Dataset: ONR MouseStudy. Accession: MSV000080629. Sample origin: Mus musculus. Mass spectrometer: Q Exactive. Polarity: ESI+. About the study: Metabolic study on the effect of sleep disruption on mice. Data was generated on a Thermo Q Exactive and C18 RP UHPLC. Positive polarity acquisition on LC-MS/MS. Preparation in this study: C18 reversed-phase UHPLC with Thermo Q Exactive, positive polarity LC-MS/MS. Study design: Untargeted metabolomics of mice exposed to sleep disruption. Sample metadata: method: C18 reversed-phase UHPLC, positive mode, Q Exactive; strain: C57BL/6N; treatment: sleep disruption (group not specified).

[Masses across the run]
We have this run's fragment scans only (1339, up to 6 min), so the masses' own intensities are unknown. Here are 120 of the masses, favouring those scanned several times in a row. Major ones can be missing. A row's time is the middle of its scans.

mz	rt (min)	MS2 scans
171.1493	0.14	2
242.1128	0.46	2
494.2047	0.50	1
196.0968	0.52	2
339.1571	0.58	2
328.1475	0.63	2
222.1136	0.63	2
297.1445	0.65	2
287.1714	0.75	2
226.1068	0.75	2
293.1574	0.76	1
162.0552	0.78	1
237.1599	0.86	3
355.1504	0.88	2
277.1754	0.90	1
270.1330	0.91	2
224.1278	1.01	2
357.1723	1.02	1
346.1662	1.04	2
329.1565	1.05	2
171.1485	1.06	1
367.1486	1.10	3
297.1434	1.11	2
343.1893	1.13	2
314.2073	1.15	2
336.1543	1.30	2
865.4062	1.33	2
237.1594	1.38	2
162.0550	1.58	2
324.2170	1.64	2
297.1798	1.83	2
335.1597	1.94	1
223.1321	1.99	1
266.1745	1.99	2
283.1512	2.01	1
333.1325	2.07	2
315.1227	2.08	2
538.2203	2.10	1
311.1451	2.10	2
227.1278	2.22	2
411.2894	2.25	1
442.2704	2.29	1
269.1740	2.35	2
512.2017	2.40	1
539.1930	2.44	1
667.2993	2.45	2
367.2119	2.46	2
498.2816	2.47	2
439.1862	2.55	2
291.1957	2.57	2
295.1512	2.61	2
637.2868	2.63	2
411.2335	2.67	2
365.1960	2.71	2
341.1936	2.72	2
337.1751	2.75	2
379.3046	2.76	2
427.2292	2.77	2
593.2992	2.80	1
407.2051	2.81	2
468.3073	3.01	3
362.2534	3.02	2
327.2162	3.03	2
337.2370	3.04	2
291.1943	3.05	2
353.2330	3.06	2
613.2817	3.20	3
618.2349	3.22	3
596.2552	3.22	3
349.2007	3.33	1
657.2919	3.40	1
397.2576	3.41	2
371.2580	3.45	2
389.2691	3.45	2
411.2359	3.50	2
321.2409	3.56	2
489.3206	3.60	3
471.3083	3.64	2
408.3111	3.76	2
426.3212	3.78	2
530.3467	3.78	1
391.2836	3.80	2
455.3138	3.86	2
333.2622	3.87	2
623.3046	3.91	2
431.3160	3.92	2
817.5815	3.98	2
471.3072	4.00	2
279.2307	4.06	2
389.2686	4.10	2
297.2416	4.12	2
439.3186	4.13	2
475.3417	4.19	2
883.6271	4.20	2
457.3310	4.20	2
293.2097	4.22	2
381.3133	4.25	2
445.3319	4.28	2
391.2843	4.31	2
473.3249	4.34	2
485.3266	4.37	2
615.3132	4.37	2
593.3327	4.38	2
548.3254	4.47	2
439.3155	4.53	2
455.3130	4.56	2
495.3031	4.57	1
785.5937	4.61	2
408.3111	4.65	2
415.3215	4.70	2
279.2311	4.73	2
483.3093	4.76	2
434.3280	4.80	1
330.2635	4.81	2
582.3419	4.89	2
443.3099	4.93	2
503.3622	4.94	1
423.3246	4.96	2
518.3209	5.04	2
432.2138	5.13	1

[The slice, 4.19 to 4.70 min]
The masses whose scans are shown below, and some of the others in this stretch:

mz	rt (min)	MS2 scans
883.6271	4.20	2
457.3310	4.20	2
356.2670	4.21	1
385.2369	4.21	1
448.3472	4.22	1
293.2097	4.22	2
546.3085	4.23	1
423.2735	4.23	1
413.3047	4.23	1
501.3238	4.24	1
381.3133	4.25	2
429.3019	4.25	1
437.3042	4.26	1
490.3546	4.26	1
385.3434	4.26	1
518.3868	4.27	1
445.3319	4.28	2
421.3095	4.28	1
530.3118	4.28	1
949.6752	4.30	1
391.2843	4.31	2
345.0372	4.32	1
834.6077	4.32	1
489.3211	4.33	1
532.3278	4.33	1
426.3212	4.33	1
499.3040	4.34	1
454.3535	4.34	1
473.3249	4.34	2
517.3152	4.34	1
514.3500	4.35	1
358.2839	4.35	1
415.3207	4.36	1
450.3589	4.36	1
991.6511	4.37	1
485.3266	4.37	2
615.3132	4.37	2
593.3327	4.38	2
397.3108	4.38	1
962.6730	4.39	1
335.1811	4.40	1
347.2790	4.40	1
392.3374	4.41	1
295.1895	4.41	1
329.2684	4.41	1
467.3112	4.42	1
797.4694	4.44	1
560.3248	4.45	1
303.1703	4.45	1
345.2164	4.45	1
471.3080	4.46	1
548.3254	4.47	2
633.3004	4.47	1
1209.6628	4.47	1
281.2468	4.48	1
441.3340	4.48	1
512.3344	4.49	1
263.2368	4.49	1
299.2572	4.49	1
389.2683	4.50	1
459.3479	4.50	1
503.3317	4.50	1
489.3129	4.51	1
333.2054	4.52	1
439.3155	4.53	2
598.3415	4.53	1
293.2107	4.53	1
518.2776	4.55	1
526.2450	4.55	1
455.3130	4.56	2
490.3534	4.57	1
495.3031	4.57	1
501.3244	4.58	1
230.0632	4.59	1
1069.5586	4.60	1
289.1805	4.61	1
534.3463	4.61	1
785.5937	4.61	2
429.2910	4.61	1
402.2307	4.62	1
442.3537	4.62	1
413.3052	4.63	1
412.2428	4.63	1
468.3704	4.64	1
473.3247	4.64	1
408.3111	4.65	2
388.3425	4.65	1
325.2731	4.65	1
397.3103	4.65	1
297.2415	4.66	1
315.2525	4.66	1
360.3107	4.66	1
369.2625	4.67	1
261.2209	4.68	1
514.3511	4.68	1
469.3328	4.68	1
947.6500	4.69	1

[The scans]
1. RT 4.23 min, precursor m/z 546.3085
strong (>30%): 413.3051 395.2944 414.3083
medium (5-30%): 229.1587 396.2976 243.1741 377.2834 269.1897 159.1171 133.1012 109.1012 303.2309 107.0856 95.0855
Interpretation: Tentative composition C27H48NO8S+.

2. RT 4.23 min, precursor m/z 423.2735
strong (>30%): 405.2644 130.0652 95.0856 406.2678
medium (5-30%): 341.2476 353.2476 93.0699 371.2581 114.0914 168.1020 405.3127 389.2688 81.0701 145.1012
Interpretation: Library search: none. Formula: undetermined. Neutral losses: H2O to 405.2644. By mass alone: 130.0652 C9H8N+, 95.0856 C7H11+, 93.0699 C7H9+, 81.0701 C6H9+.

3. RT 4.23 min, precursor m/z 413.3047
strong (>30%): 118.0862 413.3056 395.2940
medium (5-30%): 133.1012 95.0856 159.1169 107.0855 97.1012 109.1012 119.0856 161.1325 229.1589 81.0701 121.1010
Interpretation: Ion formula C27H41O3+; adduct and structure open. Likely class: Steroids and steroid derivatives.
Peaks: 81.0701: C6H9+ | 95.0856: C7H11+ | 97.1012: C7H13+ | 107.0855: C8H11+ | 109.1012: C8H13+ | 119.0856: C9H11+ | 159.1169: C12H15+ | 161.1325: C12H17+ | 229.1589: C16H21O+ | 395.2940: C27H39O2+ (loss of H2O) | 413.3056: C27H41O3+ (precursor)
Structure candidates for C27H40O3 [M+H]+, most likely first: Calcipotriol, C=C1C(=CC=C2CCCC3(C)C2CCC3C(C)C=CC(O)C2CC2)CC(O)CC1O, p=10% | other, p=90%

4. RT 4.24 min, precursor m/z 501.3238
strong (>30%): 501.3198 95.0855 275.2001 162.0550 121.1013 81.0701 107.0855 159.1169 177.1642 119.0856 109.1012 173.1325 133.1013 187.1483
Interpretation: Ion formula C30H45O6+; adduct and structure open. This scan alone may not settle the call.
Peaks: 81.0701: C6H9+ | 95.0855: C7H11+ | 107.0855: C8H11+ | 109.1012: C8H13+ | 119.0856: C9H11+ | 159.1169: C12H15+ | 173.1325: C13H17+ | 177.1642: C13H21+ | 187.1483: C14H19+ | 275.2001: C18H27O2+ | 501.3198: C30H45O6+ (precursor)

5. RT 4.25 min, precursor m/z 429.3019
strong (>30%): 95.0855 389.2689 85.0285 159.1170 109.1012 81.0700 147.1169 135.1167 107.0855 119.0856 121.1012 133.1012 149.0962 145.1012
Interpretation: Tentative composition C27H41O4+. This scan alone may not settle the call.
Peaks: 81.0700: C6H9+ | 85.0285: C4H5O2+ | 95.0855: C7H11+ | 107.0855: C8H11+ | 109.1012: C8H13+ | 119.0856: C9H11+ | 135.1167: C10H15+ | 147.1169: C11H15+ | 149.0962: C10H13O+ | 159.1170: C12H15+ | 389.2689: C24H37O4+ (loss of C3H4)

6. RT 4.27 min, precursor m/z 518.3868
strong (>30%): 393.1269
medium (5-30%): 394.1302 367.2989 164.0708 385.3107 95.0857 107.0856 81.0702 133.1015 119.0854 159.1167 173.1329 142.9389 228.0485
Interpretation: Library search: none. Formula: undetermined. By mass alone: 173.1329 C13H17+, 159.1167 C12H15+, 119.0854 C9H11+, 107.0856 C8H11+, 95.0857 C7H11+, 81.0702 C6H9+.

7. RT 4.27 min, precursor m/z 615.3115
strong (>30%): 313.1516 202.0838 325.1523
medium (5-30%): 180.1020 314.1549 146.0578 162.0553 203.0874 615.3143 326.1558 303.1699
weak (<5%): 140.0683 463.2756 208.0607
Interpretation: [M+Na]+ of C33H44N4O6, probably Urobilinogen, CCC1=C(C)C(Cc2[nH]c(Cc3[nH]c(CC4NC(=O)C(C)=C4CC)c(C)c3CCC(=O)O)c(CCC(=O)O)c2C)NC1=O. Likely class: Tetrapyrroles and derivatives.
Peaks: 140.0683: C5H11NNaO2+ | 146.0578: C7H9NNaO+ | 162.0553: C9H8NO2+ | 180.1020: C10H14NO2+ | 202.0838: C10H13NNaO2+ | 615.3143: C33H44N4NaO6+ (precursor)
Structure candidates for C33H44N4O6 [M+Na]+, most likely first: Urobilinogen, CCC1=C(C)C(Cc2[nH]c(Cc3[nH]c(CC4NC(=O)C(C)=C4CC)c(C)c3CCC(=O)O)c(CCC(=O)O)c2C)NC1=O, p=71% | CCC1=C(C)C(Cc2[nH]c(Cc3[nH]c(CC4NC(=O)C(CC)=C4C)c(C)c3CCC(=O)O)c(CCC(=O)O)c2C)NC1=O, p=8% | other, p=21%

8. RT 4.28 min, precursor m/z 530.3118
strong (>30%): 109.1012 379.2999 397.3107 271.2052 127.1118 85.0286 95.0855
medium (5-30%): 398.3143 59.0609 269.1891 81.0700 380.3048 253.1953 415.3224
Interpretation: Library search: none. Formula: undetermined. By mass alone: 109.1012 C8H13+, 95.0855 C7H11+, 85.0286 C4H5O2+, 81.0700 C6H9+, 59.0609 C2H7N2+.

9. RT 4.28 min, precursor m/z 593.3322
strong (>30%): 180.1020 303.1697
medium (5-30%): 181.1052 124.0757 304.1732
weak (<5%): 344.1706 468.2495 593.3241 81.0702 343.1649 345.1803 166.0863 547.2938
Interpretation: Elutes with scan 7, and the two masses fit one molecule, C33H44N4O6, as [M+Na]+ there and [M+H]+ here. [M+H]+ of C33H44N4O6; best candidate, uncertain: Urobilinogen, CCC1=C(C)C(Cc2[nH]c(Cc3[nH]c(CC4NC(=O)C(C)=C4CC)c(C)c3CCC(=O)O)c(CCC(=O)O)c2C)NC1=O. Likely class: Tetrapyrroles and derivatives.
Peaks: 124.0757: C7H10NO+ | 180.1020: C10H14NO2+ | 303.1697: C17H23N2O3+
Structure candidates for C33H44N4O6 [M+H]+, most likely first: Urobilinogen, CCC1=C(C)C(Cc2[nH]c(Cc3[nH]c(CC4NC(=O)C(C)=C4CC)c(C)c3CCC(=O)O)c(CCC(=O)O)c2C)NC1=O, p=65% | CCC1=C(C)C(Cc2[nH]c(Cc3[nH]c(CC4NC(=O)C(CC)=C4C)c(C)c3CCC(=O)O)c(CCC(=O)O)c2C)NC1=O, p=6% | other, p=29%

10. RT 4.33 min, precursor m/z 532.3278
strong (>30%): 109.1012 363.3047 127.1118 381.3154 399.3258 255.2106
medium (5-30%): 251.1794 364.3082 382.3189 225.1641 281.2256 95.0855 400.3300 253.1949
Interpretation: Tentative composition C27H50NO7S+.
Peaks: 95.0855: C7H11+ | 109.1012: C8H13+ | 127.1118: C8H15O+ | 225.1641: C17H21+ | 251.1794: C19H23+ | 253.1949: C19H25+ | 255.2106: C19H27+ | 281.2256: C21H29+

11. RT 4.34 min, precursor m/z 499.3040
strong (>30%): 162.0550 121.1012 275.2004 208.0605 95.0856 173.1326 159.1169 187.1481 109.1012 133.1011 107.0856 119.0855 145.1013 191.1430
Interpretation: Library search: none. Formula: undetermined. By mass alone: 173.1326 C13H17+, 159.1169 C12H15+, 119.0855 C9H11+, 109.1012 C8H13+, 107.0856 C8H11+, 95.0856 C7H11+.

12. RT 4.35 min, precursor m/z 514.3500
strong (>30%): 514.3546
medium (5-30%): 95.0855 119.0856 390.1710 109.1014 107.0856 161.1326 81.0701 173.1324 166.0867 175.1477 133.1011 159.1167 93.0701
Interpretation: Tentative composition C31H48NO5+.
Peaks: 81.0701: C6H9+ | 93.0701: C7H9+ | 95.0855: C7H11+ | 107.0856: C8H11+ | 109.1014: C8H13+ | 119.0856: C9H11+ | 159.1167: C12H15+ | 161.1326: C12H17+ | 166.0867: C9H12NO2+ | 173.1324: C13H17+ | 175.1477: C13H19+ | 514.3546: C31H48NO5+ (precursor)

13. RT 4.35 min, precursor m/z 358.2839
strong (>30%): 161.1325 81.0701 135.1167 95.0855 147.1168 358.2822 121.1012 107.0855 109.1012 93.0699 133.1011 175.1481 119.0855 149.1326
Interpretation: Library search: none. Tentative formulas, best first: C22H36N3O+, score 0.27. By mass alone: 161.1325 C12H17+, 149.1326 C11H17+, 147.1168 C11H15+, 135.1167 C10H15+, 119.0855 C9H11+, 109.1012 C8H13+, 107.0855 C8H11+, 95.0855 C7H11+, 93.0699 C7H9+, 81.0701 C6H9+.

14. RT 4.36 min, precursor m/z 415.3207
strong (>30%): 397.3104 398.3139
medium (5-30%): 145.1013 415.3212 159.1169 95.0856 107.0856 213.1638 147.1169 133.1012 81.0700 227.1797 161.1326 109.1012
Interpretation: [M+H-2H2O]+ of C27H46O5; probably trihydroxycholestanoic acid, CC(CCCC(C)C1CCC2C3C(O)CC4CC(O)CCC4(C)C3CC(O)C12C)C(=O)O or a near isomer. Likely class: Steroids and steroid derivatives.
Peaks: 81.0700: C6H9+ | 95.0856: C7H11+ | 107.0856: C8H11+ | 109.1012: C8H13+ | 147.1169: C11H15+ | 159.1169: C12H15+ | 161.1326: C12H17+ | 213.1638: C16H21+ | 227.1797: C17H23+ | 397.3104: C27H41O2+ (loss of H2O) | 415.3212: C27H43O3+ (precursor)
Structure candidates for C27H46O5 [M+H-2H2O]+, most likely first: trihydroxycholestanoic acid, CC(CCCC(C)C1CCC2C3C(O)CC4CC(O)CCC4(C)C3CC(O)C12C)C(=O)O, p=21% | CC(CCCC(C)C1CC(O)C2C3C(O)CC4CC(O)CCC4(C)C3CCC12C)C(=O)O, p=6% | CCC1C(O)C2C(CC(O)C3(C)C(C(C)CC(C)C(=O)O)CCC23)C2(C)CCC(O)CC12, p=4% | other, p=69%

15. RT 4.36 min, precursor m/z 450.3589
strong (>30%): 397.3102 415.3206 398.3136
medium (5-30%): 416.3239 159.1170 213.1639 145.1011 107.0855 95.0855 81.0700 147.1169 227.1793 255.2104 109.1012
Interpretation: Likely formula C27H44O4 ([M+NH4]+, ion C27H48NO4+). Likely class: Steroids and steroid derivatives.
Peaks: 81.0700: C6H9+ | 95.0855: C7H11+ | 107.0855: C8H11+ | 109.1012: C8H13+ | 147.1169: C11H15+ | 159.1170: C12H15+ | 213.1639: C16H21+ | 227.1793: C17H23+ | 397.3102: C27H41O2+ (loss of 2 H2O + NH3) | 415.3206: C27H43O3+ (loss of H2O + NH3)
Structure candidates for C27H44O4 [M+NH4]+, most likely first: 3beta,7alpha-Dihydroxy-5-cholestenoate, CC(CCCC(C)C1CCC2C3C(O)C=C4CC(O)CCC4(C)C3CCC12C)C(=O)O, p=17% | CC(CCCC(C)C1CCC2C3=CCC4CC(O)CCC4(C)C3CC(O)C21C)C(=O)O (in silico), p=3% | other, p=80%

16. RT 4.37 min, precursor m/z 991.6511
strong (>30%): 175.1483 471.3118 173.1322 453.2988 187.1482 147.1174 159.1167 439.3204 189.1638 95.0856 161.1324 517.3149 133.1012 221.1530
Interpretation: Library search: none. Formula: undetermined. By mass alone: 173.1322 C13H17+, 161.1324 C12H17+, 159.1167 C12H15+, 147.1174 C11H15+, 95.0856 C7H11+.

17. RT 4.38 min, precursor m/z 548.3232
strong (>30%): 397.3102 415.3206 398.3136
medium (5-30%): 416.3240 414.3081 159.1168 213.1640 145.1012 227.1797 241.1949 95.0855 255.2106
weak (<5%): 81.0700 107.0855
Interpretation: Likely formula C27H46O8S ([M+NH4]+, ion C27H50NO8S+).

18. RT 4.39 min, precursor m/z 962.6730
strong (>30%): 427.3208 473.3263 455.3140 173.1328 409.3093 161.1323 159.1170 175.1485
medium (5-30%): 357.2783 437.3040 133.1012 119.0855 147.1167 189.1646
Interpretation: Tentative composition C58H92NO10+. This ion alone may not settle the call.
Peaks: 119.0855: C9H11+ | 147.1167: C11H15+ | 159.1170: C12H15+ | 161.1323: C12H17+ | 173.1328: C13H17+ | 175.1485: C13H19+ | 189.1646: C14H21+ | 357.2783: C24H37O2+ | 409.3093: C28H41O2+ | 427.3208: C28H43O3+ | 437.3040: C29H41O3+ | 455.3140: C29H43O4+ | 473.3263: C29H45O5+

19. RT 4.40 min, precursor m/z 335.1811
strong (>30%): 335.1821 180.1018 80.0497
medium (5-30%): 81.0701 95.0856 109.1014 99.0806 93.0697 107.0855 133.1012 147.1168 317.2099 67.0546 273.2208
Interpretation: Likely formula C17H28O5 ([M+Na]+, ion C17H28NaO5+). This scan alone may not settle the call.
Peaks: 67.0546: C5H7+ | 81.0701: C6H9+ | 93.0697: C7H9+ | 95.0856: C7H11+ | 99.0806: C6H11O+ | 107.0855: C8H11+ | 109.1014: C8H13+ | 147.1168: C11H15+ | 335.1821: C17H28NaO5+ (precursor)

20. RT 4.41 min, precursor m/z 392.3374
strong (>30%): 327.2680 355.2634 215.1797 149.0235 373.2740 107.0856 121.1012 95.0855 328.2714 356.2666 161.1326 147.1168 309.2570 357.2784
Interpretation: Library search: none. Formula: undetermined. By mass alone: 161.1326 C12H17+, 147.1168 C11H15+, 107.0856 C8H11+, 95.0855 C7H11+.

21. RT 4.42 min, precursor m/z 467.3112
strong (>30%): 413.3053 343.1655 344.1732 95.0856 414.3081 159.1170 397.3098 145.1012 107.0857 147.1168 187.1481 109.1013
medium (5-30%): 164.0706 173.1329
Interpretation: Tentative composition C30H43O4+.
Peaks: 95.0856: C7H11+ | 107.0857: C8H11+ | 109.1013: C8H13+ | 147.1168: C11H15+ | 159.1170: C12H15+ | 173.1329: C13H17+ | 187.1481: C14H19+ | 397.3098: C27H41O2+ (loss of C3H2O2) | 413.3053: C27H41O3+ (loss of C3H2O)

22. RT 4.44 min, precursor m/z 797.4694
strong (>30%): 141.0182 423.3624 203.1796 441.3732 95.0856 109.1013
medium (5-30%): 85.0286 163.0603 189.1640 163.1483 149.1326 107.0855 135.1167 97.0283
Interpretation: Tentatively Soyasaponin III, CC1(C)CC(O)C2(C)CCC3(C)C(=CCC4C5(C)CCC(OC6OC(C(=O)O)C(O)C(O)C6OC6OC(CO)C(O)C(O)C6O)C(C)(CO)C5CCC43C)C2C1 or a related isomer (C42H68O14, [M+H]+).
Peaks: 85.0286: C4H5O2+ | 95.0856: C7H11+ | 97.0283: C5H5O2+ | 107.0855: C8H11+ | 109.1013: C8H13+ | 135.1167: C10H15+ | 141.0182: C6H5O4+ | 149.1326: C11H17+ | 163.0603: C6H11O5+ | 163.1483: C12H19+ | 189.1640: C14H21+ | 203.1796: C15H23+ | 423.3624: C30H47O+ | 441.3732: C30H49O2+
Structure candidates for C42H68O14 [M+H]+, most likely first: Soyasaponin III, CC1(C)CC(O)C2(C)CCC3(C)C(=CCC4C5(C)CCC(OC6OC(C(=O)O)C(O)C(O)C6OC6OC(CO)C(O)C(O)C6O)C(C)(CO)C5CCC43C)C2C1, p=29% | other, p=71%

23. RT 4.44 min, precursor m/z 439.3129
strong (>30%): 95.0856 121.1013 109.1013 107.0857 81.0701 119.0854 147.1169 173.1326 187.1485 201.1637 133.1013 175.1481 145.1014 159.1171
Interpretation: Tentative composition C24H43N2O5+. This spectrum alone may not be enough to confirm it.
Peaks: 81.0701: C6H9+ | 95.0856: C7H11+ | 107.0857: C8H11+ | 109.1013: C8H13+ | 119.0854: C9H11+ | 147.1169: C11H15+ | 159.1171: C12H15+ | 173.1326: C13H17+ | 175.1481: C13H19+ | 187.1485: C14H19+ | 201.1637: C15H21+

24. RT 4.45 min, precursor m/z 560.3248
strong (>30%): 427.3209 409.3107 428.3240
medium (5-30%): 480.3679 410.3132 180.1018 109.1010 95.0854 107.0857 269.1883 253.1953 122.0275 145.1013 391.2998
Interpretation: Tentative composition C28H50NO8S+.
Peaks: 95.0854: C7H11+ | 107.0857: C8H11+ | 109.1010: C8H13+ | 180.1018: C10H14NO2+ | 253.1953: C19H25+ | 269.1883: C19H25O+ | 409.3107: C25H45O2S+ | 427.3209: C25H47O3S+ | 480.3679: C28H50NO5+ (loss of SO3)

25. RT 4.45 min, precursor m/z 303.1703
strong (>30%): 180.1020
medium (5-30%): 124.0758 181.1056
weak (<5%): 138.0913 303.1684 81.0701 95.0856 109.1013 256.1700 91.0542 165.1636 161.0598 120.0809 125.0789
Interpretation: Tentative composition C17H23N2O3+.
Peaks: 124.0758: C7H10NO+ | 180.1020: C10H14NO2+ | 303.1684: C17H23N2O3+ (precursor)

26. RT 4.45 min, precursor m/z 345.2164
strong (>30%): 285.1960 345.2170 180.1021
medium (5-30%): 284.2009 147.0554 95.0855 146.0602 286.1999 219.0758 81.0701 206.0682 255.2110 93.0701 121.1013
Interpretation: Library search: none. Tentative formulas, best first: C20H29N2O3+, score 0.48. Neutral losses: C2H4O2 to 285.1960. By mass alone: 95.0855 C7H11+, 93.0701 C7H9+, 81.0701 C6H9+.

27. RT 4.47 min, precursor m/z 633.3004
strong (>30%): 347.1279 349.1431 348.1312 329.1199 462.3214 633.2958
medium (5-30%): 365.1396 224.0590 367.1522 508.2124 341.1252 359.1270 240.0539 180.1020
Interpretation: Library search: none. Formula: undetermined.

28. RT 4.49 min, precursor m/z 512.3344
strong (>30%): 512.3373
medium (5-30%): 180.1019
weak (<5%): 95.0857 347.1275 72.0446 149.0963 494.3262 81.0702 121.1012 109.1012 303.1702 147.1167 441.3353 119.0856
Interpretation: Tentative composition C31H46NO5+. This ion alone may not settle the call.
Peaks: 72.0446: C3H6NO+ | 81.0702: C6H9+ | 95.0857: C7H11+ | 109.1012: C8H13+ | 119.0856: C9H11+ | 147.1167: C11H15+ | 149.0963: C10H13O+ | 180.1019: C10H14NO2+ | 441.3353: C29H45O3+ (loss of C2HNO2) | 494.3262: C31H44NO4+ (loss of H2O) | 512.3373: C31H46NO5+ (precursor)

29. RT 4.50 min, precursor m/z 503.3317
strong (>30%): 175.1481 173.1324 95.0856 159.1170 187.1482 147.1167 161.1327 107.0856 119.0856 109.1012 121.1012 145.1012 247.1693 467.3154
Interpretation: Tentatively ilexgeninA, CC1CCC2(C(=O)O)CCC3(C)C(=CCC4C5(C)CCC(O)C(C)(C(=O)O)C5CCC43C)C2C1(C)O or a related isomer (C30H46O6, [M+H]+). Likely class: Prenol lipids.
Peaks: 95.0856: C7H11+ | 107.0856: C8H11+ | 109.1012: C8H13+ | 119.0856: C9H11+ | 147.1167: C11H15+ | 159.1170: C12H15+ | 161.1327: C12H17+ | 173.1324: C13H17+ | 175.1481: C13H19+ | 187.1482: C14H19+ | 247.1693: C16H23O2+ | 467.3154: C30H43O4+ (loss of 2 H2O)

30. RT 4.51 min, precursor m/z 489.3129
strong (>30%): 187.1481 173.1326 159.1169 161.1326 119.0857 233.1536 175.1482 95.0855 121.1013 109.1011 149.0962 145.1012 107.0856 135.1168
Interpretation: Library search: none. Tentative formulas, best first: C29H46O4P+, score 0.18. By mass alone: 173.1326 C13H17+, 161.1326 C12H17+, 159.1169 C12H15+, 135.1168 C10H15+, 119.0857 C9H11+, 109.1011 C8H13+, 107.0856 C8H11+, 95.0855 C7H11+.

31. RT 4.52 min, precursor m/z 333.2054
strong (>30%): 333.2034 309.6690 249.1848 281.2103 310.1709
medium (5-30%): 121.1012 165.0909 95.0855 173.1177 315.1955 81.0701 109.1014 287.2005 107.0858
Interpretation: Likely formula C20H28O4 ([M+H]+, ion C20H29O4+). This scan alone may not settle the call.
Peaks: 81.0701: C6H9+ | 95.0855: C7H11+ | 107.0858: C8H11+ | 109.1014: C8H13+ | 165.0909: C10H13O2+ | 173.1177: C9H17O3+ | 249.1848: C16H25O2+ (loss of C4H4O2) | 287.2005: C19H27O2+ (loss of CH2O2) | 315.1955: C20H27O3+ (loss of H2O) | 333.2034: C20H29O4+ (precursor)

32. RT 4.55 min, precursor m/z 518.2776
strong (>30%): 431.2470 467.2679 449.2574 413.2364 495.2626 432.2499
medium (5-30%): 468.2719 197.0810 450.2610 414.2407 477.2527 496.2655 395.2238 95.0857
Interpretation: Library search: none. Tentative formulas, best first: C25H44NO8S+, score 0.15. By mass alone: 95.0857 C7H11+.

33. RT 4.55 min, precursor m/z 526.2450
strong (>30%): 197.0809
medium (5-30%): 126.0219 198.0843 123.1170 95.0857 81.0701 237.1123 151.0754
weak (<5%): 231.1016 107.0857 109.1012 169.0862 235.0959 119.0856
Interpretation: Tentative composition C26H40NO8S+. This scan alone may not settle the call.
Peaks: 81.0701: C6H9+ | 95.0857: C7H11+ | 107.0857: C8H11+ | 109.1012: C8H13+ | 123.1170: C9H15+ | 126.0219: C2H8NO3S+ | 151.0754: C9H11O2+ | 169.0862: C9H13O3+ | 197.0809: C10H13O4+ | 231.1016: C14H15O3+ | 237.1123: C13H17O4+
Structure candidates for C26H39NO8S [M+H]+, most likely first: COc1c(O)c(C)c(CC=C(C)CCC=C(C)CCC=C(C)C(=O)NCCS(=O)(=O)O)c(O)c1OC (in silico), p=10% | other, p=90%

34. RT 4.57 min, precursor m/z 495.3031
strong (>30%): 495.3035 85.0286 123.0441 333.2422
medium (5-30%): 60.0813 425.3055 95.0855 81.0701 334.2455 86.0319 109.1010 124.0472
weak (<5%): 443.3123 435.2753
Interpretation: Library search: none. Formula: undetermined. By mass alone: 109.1010 C8H13+, 95.0855 C7H11+, 85.0286 C4H5O2+, 81.0701 C6H9+, 60.0813 C3H10N+.

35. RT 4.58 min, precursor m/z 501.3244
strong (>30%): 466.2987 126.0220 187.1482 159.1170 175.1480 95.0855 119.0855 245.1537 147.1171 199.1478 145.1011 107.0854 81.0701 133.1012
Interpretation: Ion formula C30H45O6+; adduct and structure open. This scan alone may not settle the call.
Peaks: 81.0701: C6H9+ | 95.0855: C7H11+ | 107.0854: C8H11+ | 119.0855: C9H11+ | 147.1171: C11H15+ | 159.1170: C12H15+ | 175.1480: C13H19+ | 187.1482: C14H19+ | 199.1478: C15H19+ | 245.1537: C16H21O2+

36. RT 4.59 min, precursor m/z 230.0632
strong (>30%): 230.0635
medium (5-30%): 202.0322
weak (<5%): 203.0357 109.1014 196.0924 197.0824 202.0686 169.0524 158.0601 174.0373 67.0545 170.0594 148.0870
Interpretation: Likely formula C13H11NOS ([M+H]+, ion C13H12NOS+).
Peaks: 67.0545: C5H7+ | 158.0601: C10H8NO+ (loss of C3H4S) | 170.0594: C11H8NO+ (loss of C2H4S) | 174.0373: C10H8NS+ (loss of C3H4O) | 202.0322: C11H8NOS+ (loss of C2H4) | 202.0686: C12H12NS+ (loss of CO) | 230.0635: C13H12NOS+ (precursor)
Structure candidates for C13H11NOS [M+H]+, most likely first: CCN1C(=O)c2cccc3c(S)ccc1c23 (in silico), p=13% | other, p=87%

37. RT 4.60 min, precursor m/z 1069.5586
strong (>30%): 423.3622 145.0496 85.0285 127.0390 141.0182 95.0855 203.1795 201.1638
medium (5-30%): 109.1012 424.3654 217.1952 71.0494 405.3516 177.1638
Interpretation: [M+H]+ of C54H84O21; probably Soyasaponin bg, CC1=C(O)C(=O)CC(OC2CC(C)(C)CC3C4=CCC5C6(C)CCC(OC7OC(C(=O)O)C(O)C(O)C7OC7OC(CO)C(O)C(O)C7OC7OC(C)C(O)C(O)C7O)C(C)(CO)C6CCC5(C)C4(C)CCC23C)O1 or a near isomer.
Peaks: 71.0494: C4H7O+ | 85.0285: C4H5O2+ | 95.0855: C7H11+ | 109.1012: C8H13+ | 127.0390: C6H7O3+ | 141.0182: C6H5O4+ | 145.0496: C6H9O4+ | 177.1638: C13H21+ | 201.1638: C15H21+ | 203.1795: C15H23+ | 217.1952: C16H25+ | 405.3516: C30H45+ | 423.3622: C30H47O+
Structure candidates, most likely first: Soyasaponin bg, CC1=C(O)C(=O)CC(OC2CC(C)(C)CC3C4=CCC5C6(C)CCC(OC7OC(C(=O)O)C(O)C(O)C7OC7OC(CO)C(O)C(O)C7OC7OC(C)C(O)C(O)C7O)C(C)(CO)C6CCC5(C)C4(C)CCC23C)O1 as [M+H]+, p=21% | Primulic acid, CC1OC(OC2C(OC3CCC4(C)C(CCC5(C)C4CC=C4C6CC(C)(C)CCC6(CO)C(O)CC45C)C3(C)C)OC(C(=O)O)C(OC3OC(COC4OC(CO)C(O)C(O)C4O)C(O)C(O)C3O)C2O)C(O)C(O)C1O as [M+H-2H2O]+, p=3% | other, p=76%

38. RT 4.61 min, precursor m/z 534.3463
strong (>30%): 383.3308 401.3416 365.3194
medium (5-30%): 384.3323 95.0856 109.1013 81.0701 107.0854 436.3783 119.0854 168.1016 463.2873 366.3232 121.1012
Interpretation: Likely formula C27H48O7S ([M+NH4]+, ion C27H52NO7S+). Likely class: Steroids and steroid derivatives.
Peaks: 81.0701: C6H9+ | 95.0856: C7H11+ | 107.0854: C8H11+ | 109.1013: C8H13+ | 119.0854: C9H11+ | 168.1016: C9H14NO2+ | 436.3783: C27H50NO3+ (loss of H2O4S) | 463.2873: C27H43O4S+

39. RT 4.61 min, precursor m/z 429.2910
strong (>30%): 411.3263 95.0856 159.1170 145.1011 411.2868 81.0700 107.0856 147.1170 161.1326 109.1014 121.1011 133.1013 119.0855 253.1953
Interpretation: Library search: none. Formula: undetermined. By mass alone: 161.1326 C12H17+, 159.1170 C12H15+, 147.1170 C11H15+, 119.0855 C9H11+, 109.1014 C8H13+, 107.0856 C8H11+, 95.0856 C7H11+, 81.0700 C6H9+.

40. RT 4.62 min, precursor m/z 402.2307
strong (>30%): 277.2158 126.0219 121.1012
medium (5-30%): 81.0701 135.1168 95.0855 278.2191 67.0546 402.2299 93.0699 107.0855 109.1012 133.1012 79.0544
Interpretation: A weak lead: FA 18:3;O amide of taurine, C20H35NO5S, [M+H]+.
Peaks: 67.0546: C5H7+ | 79.0544: C6H7+ | 81.0701: C6H9+ | 93.0699: C7H9+ | 95.0855: C7H11+ | 107.0855: C8H11+ | 109.1012: C8H13+ | 126.0219: C2H8NO3S+ | 135.1168: C10H15+ | 277.2158: C18H29O2+ | 402.2299: C20H36NO5S+ (precursor)

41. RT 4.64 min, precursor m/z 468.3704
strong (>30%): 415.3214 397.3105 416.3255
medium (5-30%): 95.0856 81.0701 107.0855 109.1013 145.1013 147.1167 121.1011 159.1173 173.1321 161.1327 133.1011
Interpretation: [M+NH4]+ of C27H46O5, probably trihydroxycholestanoic acid, CC(CCCC(C)C1CCC2C3C(O)CC4CC(O)CCC4(C)C3CC(O)C12C)C(=O)O. Likely class: Steroids and steroid derivatives.
Peaks: 81.0701: C6H9+ | 95.0856: C7H11+ | 107.0855: C8H11+ | 109.1013: C8H13+ | 147.1167: C11H15+ | 159.1173: C12H15+ | 161.1327: C12H17+ | 173.1321: C13H17+ | 397.3105: C27H41O2+ | 415.3214: C27H43O3+ (loss of 2 H2O + NH3)
Structure candidates for C27H46O5 [M+NH4]+, most likely first: trihydroxycholestanoic acid, CC(CCCC(C)C1CCC2C3C(O)CC4CC(O)CCC4(C)C3CC(O)C12C)C(=O)O, p=75% | CC(CCCC(C)C1CC(O)C2C3C(O)CC4CC(O)CCC4(C)C3CCC12C)C(=O)O, p=3% | other, p=22%

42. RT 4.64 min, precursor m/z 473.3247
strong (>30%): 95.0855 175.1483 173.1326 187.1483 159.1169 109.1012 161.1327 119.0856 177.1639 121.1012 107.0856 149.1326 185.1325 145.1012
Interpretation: Comes out with scan 41, and the two masses fit one molecule, C27H46O5, as [M+NH4]+ there and [M+Na]+ here. [M+Na]+ of C27H46O5, probably trihydroxycholestanoic acid, CC(CCCC(C)C1CCC2C3C(O)CC4CC(O)CCC4(C)C3CC(O)C12C)C(=O)O. Likely class: Steroids and steroid derivatives. This ion alone may not settle the call.
Peaks: 95.0855: C7H11+ | 107.0856: C8H11+ | 109.1012: C8H13+ | 119.0856: C9H11+ | 149.1326: C11H17+ | 159.1169: C12H15+ | 161.1327: C12H17+ | 173.1326: C13H17+ | 175.1483: C13H19+ | 177.1639: C13H21+ | 185.1325: C14H17+ | 187.1483: C14H19+

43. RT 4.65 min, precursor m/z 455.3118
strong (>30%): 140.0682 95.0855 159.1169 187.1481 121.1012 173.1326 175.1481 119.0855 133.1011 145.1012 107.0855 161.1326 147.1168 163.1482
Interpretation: Tentative composition C29H43O4+. This scan alone may not settle the call.
Peaks: 95.0855: C7H11+ | 107.0855: C8H11+ | 119.0855: C9H11+ | 147.1168: C11H15+ | 159.1169: C12H15+ | 161.1326: C12H17+ | 163.1482: C12H19+ | 173.1326: C13H17+ | 175.1481: C13H19+ | 187.1481: C14H19+

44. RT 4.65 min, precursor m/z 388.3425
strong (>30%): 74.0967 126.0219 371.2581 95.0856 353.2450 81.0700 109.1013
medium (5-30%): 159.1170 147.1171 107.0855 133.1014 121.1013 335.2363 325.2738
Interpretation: Tentative composition C22H46NO4+. This scan alone may not settle the call.
Peaks: 81.0700: C6H9+ | 95.0856: C7H11+ | 107.0855: C8H11+ | 109.1013: C8H13+ | 147.1171: C11H15+ | 159.1170: C12H15+ | 325.2738: C20H37O3+

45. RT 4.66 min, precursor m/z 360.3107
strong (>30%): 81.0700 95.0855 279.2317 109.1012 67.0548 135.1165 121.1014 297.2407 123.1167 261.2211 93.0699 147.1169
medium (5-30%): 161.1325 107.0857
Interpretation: Likely formula C20H38O4 ([M+NH4]+, ion C20H42NO4+).
Peaks: 67.0548: C5H7+ | 81.0700: C6H9+ | 93.0699: C7H9+ | 95.0855: C7H11+ | 107.0857: C8H11+ | 109.1012: C8H13+ | 123.1167: C9H15+ | 135.1165: C10H15+ | 147.1169: C11H15+ | 161.1325: C12H17+ | 261.2211: C18H29O+ | 279.2317: C18H31O2+ | 297.2407: C18H33O3+

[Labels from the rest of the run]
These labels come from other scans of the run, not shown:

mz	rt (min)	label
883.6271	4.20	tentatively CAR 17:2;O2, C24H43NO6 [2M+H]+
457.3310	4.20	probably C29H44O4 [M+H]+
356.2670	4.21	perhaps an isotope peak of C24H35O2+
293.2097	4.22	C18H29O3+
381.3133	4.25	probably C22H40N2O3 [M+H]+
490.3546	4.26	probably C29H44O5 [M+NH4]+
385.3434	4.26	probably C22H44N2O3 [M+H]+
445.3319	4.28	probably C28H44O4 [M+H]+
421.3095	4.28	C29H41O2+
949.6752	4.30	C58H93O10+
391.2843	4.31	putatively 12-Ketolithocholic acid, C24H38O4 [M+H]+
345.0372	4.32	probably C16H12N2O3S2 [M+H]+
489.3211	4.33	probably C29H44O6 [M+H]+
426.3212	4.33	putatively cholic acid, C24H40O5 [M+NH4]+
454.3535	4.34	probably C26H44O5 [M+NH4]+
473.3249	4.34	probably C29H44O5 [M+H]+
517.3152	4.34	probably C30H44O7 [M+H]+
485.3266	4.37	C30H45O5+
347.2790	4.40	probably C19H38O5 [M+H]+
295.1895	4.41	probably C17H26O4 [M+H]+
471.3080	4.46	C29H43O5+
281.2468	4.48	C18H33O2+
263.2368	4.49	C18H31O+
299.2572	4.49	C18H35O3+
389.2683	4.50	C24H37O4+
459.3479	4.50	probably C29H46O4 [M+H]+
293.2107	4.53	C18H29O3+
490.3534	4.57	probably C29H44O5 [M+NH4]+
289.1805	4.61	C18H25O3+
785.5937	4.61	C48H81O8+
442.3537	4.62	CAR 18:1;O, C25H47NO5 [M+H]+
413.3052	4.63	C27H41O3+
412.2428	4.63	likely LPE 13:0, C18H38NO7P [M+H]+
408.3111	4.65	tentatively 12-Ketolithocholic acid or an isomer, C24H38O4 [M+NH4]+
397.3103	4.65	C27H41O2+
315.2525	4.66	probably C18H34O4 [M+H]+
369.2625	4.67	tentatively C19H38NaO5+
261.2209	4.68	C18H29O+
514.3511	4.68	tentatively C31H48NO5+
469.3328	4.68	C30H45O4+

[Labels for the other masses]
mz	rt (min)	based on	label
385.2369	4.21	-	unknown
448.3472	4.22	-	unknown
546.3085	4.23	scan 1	tentatively C27H48NO8S+
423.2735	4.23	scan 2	unknown
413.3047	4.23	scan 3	C27H41O3+
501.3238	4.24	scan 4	probably C30H45O6+
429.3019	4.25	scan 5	tentatively C27H41O4+
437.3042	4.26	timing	probably [M+H-2H2O]+ of the molecule that gives 490.3546 (C29H44O5)
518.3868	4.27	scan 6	unknown
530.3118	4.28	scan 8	unknown
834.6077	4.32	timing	probably [2M+NH4]+ of the molecule that gives 426.3212 (putatively cholic acid)
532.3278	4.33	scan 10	tentatively C27H50NO7S+
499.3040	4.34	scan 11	unknown
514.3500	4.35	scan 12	tentatively C31H48NO5+
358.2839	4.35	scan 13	unknown
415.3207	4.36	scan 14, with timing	likely trihydroxycholestanoic acid or an isomer, C27H46O5 [M+H-2H2O]+, though it may just be [M+H-H2O]+ of the molecule that gives 450.3589 (C27H44O4)
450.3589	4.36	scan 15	probably C27H44O4 [M+NH4]+
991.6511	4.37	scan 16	unknown
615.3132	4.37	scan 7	likely Urobilinogen, C33H44N4O6 [M+Na]+
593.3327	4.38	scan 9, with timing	probably [M+H]+ of the molecule that gives 615.3132 (likely Urobilinogen)
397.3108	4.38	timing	probably [M+H-2H2O]+ of the molecule that gives 450.3589 (C27H44O4)
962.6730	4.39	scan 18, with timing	probably [2M+NH4]+ of the molecule that gives 473.3249 (C29H44O5)
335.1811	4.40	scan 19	probably C17H28O5 [M+Na]+
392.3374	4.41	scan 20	unknown
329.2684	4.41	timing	probably [M+H-H2O]+ of the molecule that gives 347.2790 (C19H38O5)
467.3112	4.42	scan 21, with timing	probably [M+H-2H2O]+ of the molecule that gives 503.3317 (tentatively ilexgeninA or an isomer)
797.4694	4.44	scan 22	tentatively Soyasaponin III or an isomer, C42H68O14 [M+H]+
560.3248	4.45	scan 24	tentatively C28H50NO8S+
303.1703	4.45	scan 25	tentatively C17H23N2O3+
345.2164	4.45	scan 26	unknown
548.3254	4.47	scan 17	probably C27H46O8S [M+NH4]+
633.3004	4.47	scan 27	unknown
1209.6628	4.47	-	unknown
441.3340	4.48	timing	probably [M+H-H2O]+ of the molecule that gives 459.3479 (C29H46O4)
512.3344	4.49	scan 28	tentatively C31H46NO5+
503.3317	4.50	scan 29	tentatively ilexgeninA or an isomer, C30H46O6 [M+H]+
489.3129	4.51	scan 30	unknown
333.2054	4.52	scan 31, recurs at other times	probably C20H28O4 [M+H]+ (perhaps background, or a peak's tail)
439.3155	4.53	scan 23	tentatively C24H43N2O5+
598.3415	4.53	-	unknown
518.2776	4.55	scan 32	unknown
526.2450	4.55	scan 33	tentatively C26H40NO8S+
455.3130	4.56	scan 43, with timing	probably [M+H-H2O]+ of the molecule that gives 490.3534 (C29H44O5)
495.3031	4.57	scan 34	unknown
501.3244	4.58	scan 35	probably C30H45O6+
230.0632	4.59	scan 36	probably C13H11NOS [M+H]+
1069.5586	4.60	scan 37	likely Soyasaponin bg or an isomer, C54H84O21 [M+H]+
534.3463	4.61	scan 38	probably C27H48O7S [M+NH4]+
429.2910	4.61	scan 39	unknown
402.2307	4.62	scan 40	tentatively FA 18:3;O amide of taurine, C20H35NO5S [M+H]+
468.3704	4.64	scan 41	likely trihydroxycholestanoic acid, C27H46O5 [M+NH4]+
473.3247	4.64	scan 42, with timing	probably [M+Na]+ of the molecule that gives 468.3704 (likely trihydroxycholestanoic acid)
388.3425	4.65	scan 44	tentatively C22H46NO4+
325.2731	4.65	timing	probably [M+H-H2O]+ of the molecule that gives 360.3107 (C20H38O4)
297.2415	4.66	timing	probably [M+H-H2O]+ of the molecule that gives 315.2525 (C18H34O4)
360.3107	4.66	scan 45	probably C20H38O4 [M+NH4]+
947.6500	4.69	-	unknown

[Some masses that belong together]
- At 4.26 min, 2 masses probably come from one molecule, C29H44O5: 490.3546 [M+NH4]+ and 437.3042 [M+H-2H2O]+.
- At 4.33 min, 2 masses probably come from one molecule, putatively cholic acid (C24H40O5): 426.3212 [M+NH4]+ and 834.6077 [2M+NH4]+.
- At 4.34 min, 2 masses probably come from one molecule, C29H44O5: 473.3249 [M+H]+ and 962.6730 [2M+NH4]+.
- At 4.36 min, 2 masses probably come from one molecule, C27H44O4: 450.3589 [M+NH4]+ and 397.3108 [M+H-2H2O]+.
- At 4.37 min, 2 masses probably come from one molecule, likely Urobilinogen (C33H44N4O6): 615.3132 [M+Na]+ and 593.3327 [M+H]+.
- At 4.40 min, 2 masses probably come from one molecule, C19H38O5: 347.2790 [M+H]+ and 329.2684 [M+H-H2O]+.
- At 4.50 min, 2 masses probably come from one molecule, C29H46O4: 459.3479 [M+H]+ and 441.3340 [M+H-H2O]+.
- At 4.50 min, 2 masses probably come from one molecule, tentatively ilexgeninA or an isomer (C30H46O6): 503.3317 [M+H]+ and 467.3112 [M+H-2H2O]+.
- At 4.57 min, 2 masses probably come from one molecule, C29H44O5: 490.3534 [M+NH4]+ and 455.3130 [M+H-H2O]+.
- At 4.64 min, 2 masses probably come from one molecule, likely trihydroxycholestanoic acid (C27H46O5): 468.3704 [M+NH4]+ and 473.3247 [M+Na]+.
- At 4.66 min, 2 masses probably come from one molecule, C18H34O4: 315.2525 [M+H]+ and 297.2415 [M+H-H2O]+.
- At 4.66 min, 2 masses probably come from one molecule, C20H38O4: 360.3107 [M+NH4]+ and 325.2731 [M+H-H2O]+.